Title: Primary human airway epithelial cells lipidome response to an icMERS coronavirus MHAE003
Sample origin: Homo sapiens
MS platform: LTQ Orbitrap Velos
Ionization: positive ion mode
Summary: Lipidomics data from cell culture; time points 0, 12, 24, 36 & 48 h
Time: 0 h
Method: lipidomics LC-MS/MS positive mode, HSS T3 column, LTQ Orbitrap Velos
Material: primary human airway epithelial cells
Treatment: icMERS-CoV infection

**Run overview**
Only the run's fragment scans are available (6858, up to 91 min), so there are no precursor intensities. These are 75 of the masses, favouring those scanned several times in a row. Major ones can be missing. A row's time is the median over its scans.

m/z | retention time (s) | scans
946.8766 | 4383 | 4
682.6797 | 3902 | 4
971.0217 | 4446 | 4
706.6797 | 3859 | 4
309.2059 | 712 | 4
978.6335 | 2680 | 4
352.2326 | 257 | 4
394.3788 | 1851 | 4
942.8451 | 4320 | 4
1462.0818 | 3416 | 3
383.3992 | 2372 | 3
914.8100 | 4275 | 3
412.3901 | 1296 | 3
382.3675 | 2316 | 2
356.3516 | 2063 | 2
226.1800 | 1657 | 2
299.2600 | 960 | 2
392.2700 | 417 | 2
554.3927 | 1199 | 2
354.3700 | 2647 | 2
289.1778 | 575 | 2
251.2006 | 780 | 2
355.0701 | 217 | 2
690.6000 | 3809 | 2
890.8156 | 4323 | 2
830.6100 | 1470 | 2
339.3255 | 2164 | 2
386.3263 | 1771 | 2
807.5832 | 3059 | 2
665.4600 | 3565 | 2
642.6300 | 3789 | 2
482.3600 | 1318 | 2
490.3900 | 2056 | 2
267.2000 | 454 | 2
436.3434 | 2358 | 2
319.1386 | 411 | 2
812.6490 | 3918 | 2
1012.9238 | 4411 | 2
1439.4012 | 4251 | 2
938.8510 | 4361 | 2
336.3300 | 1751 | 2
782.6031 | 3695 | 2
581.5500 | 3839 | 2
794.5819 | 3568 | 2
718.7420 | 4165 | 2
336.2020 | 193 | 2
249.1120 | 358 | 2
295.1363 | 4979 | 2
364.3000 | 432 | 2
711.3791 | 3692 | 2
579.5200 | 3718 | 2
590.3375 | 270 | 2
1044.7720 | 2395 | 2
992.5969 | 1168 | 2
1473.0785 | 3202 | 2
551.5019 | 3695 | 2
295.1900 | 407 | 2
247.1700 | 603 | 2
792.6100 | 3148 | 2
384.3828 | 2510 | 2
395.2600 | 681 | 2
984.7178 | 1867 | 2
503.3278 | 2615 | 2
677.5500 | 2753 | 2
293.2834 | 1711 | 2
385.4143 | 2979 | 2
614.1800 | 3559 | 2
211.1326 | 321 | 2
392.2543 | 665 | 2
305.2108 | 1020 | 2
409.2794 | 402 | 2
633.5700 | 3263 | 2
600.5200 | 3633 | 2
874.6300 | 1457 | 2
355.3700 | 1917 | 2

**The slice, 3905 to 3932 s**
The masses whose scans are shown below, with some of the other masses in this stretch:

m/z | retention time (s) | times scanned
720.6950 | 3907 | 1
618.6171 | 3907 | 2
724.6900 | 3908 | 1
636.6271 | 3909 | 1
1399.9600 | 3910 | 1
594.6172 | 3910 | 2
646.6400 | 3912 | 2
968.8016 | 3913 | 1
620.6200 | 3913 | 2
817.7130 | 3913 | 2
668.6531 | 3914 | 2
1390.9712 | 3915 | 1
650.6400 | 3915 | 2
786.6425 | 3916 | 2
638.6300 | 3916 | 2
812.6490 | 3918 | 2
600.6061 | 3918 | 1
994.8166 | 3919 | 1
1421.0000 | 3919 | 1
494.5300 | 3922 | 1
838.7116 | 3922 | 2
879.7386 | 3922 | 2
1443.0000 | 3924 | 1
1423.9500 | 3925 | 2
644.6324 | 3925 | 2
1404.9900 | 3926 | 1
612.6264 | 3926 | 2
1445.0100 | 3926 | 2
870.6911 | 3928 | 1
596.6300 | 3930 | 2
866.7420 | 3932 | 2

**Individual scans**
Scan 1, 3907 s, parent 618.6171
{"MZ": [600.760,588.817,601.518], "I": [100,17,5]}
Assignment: Ion formula C41H80NO2+; adduct and structure open. This scan alone may not settle the call. Some main peaks are unassigned, so the spectrum may be mixed.

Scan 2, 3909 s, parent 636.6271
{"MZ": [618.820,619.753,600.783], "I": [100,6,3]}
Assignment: Tentative composition C41H82NO3+.

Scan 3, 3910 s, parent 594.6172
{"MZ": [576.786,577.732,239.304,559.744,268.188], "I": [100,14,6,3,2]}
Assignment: Ion formula C39H80NO2+; adduct and structure open. This scan alone may not settle the call. Some main peaks are unassigned, so the spectrum may be mixed.

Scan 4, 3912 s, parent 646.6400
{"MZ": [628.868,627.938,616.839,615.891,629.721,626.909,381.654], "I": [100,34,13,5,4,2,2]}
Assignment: Reads as inorganic or metal-containing ion. Estimated probability 0.65.

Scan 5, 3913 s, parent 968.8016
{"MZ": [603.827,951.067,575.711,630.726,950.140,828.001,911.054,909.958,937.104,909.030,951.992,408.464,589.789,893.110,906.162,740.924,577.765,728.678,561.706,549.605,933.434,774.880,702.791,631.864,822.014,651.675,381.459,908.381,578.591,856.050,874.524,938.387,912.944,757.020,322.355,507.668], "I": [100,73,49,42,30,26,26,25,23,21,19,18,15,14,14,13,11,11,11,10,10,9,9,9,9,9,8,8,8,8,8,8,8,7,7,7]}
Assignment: Tentative composition C57H111NO8P+. This scan alone may not settle the call.

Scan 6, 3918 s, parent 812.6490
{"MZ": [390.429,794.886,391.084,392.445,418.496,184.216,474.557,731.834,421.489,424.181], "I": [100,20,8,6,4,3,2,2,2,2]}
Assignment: Ion formula C47H91NO7P+; adduct and structure open. This scan alone may not settle the call. Some main peaks are unassigned, so the spectrum may be mixed.

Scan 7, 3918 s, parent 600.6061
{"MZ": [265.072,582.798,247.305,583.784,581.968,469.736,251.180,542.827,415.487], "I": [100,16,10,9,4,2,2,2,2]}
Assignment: Tentative composition C41H78NO+. Another ion of the same compound would help confirm this.

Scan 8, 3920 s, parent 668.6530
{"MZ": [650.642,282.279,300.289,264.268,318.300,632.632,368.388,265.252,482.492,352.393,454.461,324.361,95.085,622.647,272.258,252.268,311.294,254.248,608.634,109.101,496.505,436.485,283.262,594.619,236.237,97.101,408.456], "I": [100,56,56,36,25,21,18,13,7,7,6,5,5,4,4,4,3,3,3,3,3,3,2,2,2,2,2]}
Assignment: C42H86NO4+; most likely C42H85NO4 as [M+H]+. No structure assigned. Estimated probability 0.96. Class: Sphingolipids.
Fragment ions:
  95.085 C7H11+
  264.268 C18H34N+
  265.252 C18H33O+
  272.258 C16H34NO2+
  282.279 C18H36NO+
  300.289 C18H38NO2+
  318.300 C18H40NO3+
  324.361 C22H46N+
  352.393 C24H50N+
  368.388 C24H50NO+
  454.461 C29H60NO2+
  482.492 C31H64NO2+
  622.647 C41H84NO2+ (CH2O2 lost)
  632.632 C42H82NO2+ (2 H2O lost)
  650.642 C42H84NO3+ (H2O lost)

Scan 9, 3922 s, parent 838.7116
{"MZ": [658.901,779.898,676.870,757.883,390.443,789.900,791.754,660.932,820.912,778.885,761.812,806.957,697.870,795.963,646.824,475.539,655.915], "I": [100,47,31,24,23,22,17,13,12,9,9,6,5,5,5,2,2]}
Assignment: Ion formula C50H96NO8+; adduct and structure open. This scan alone may not settle the call. Some main peaks are unassigned, so the spectrum may be mixed.

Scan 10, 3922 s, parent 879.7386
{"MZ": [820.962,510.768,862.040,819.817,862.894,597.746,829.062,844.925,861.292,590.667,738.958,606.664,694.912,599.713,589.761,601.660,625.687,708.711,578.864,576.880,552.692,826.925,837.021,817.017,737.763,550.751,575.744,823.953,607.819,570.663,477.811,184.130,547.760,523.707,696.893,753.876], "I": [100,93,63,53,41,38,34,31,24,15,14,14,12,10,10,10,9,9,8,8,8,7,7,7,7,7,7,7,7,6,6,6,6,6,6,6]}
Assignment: Ion formula C52H99N2O8+; adduct and structure open. Another ion of the same compound would help confirm this.

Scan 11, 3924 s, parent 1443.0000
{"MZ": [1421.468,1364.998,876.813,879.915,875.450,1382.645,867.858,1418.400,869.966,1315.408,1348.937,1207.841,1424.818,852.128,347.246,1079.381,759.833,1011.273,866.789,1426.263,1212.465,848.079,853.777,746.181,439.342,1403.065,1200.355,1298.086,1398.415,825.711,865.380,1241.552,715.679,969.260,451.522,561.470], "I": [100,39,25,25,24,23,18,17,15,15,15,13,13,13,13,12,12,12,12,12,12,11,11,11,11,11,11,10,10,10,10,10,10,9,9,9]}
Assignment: Tentative composition C79H146NO17P2+. Some main peaks are unassigned, so the spectrum may be mixed.

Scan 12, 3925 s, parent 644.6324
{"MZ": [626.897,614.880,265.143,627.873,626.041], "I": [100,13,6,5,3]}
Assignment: Ion formula C43H82NO2+; adduct and structure open. This scan alone may not settle the call. Some main peaks are unassigned, so the spectrum may be mixed.

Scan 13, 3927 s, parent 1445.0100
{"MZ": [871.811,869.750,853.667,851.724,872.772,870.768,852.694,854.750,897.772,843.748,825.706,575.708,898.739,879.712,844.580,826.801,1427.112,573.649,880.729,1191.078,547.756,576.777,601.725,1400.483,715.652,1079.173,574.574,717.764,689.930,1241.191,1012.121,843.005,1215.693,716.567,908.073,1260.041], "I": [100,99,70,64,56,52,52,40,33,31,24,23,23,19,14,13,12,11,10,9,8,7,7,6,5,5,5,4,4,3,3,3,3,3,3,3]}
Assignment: Tentative composition C79H148NO17P2+. This scan alone may not settle the call. Some main peaks are unassigned, so the spectrum may be mixed.

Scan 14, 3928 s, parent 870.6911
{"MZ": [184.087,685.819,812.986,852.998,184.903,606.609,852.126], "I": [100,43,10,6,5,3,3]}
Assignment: C50H97NO8P+; most likely C50H96NO8P as [M+H]+. No structure assigned. This scan alone may not settle the call. Estimated probability 0.70.

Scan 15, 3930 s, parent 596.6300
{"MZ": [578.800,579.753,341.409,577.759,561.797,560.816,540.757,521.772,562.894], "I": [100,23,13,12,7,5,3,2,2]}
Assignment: Reads as inorganic or metal-containing ion. This scan alone may not settle the call. Estimated probability 0.78.

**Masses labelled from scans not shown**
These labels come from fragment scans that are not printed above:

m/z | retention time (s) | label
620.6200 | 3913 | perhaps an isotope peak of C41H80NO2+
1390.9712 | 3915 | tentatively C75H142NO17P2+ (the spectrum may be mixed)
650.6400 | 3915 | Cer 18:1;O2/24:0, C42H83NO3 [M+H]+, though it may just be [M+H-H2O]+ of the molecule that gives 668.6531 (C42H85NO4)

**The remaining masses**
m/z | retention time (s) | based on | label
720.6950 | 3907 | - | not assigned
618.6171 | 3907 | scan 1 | probably C41H80NO2+ (the spectrum may be mixed)
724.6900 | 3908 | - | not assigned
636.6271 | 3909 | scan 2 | tentatively C41H82NO3+
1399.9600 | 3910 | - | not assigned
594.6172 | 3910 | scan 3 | probably C39H80NO2+ (the spectrum may be mixed)
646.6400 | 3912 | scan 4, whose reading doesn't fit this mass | not assigned
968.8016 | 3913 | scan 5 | tentatively C57H111NO8P+
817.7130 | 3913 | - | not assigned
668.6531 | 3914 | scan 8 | probably C42H85NO4 [M+H]+
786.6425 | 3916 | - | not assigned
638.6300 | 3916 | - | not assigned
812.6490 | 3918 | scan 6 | probably C47H91NO7P+ (the spectrum may be mixed)
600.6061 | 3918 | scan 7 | tentatively C41H78NO+
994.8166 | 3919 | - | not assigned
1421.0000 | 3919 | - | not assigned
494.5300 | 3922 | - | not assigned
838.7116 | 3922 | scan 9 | probably C50H96NO8+ (the spectrum may be mixed)
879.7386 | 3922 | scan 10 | probably C52H99N2O8+
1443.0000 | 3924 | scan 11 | tentatively C79H146NO17P2+ (the spectrum may be mixed)
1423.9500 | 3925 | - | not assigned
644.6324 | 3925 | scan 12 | probably C43H82NO2+ (the spectrum may be mixed)
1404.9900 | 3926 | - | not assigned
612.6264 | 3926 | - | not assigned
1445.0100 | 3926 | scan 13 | tentatively C79H148NO17P2+ (the spectrum may be mixed)
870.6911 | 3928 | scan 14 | probably C50H96NO8P [M+H]+
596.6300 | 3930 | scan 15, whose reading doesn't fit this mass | not assigned
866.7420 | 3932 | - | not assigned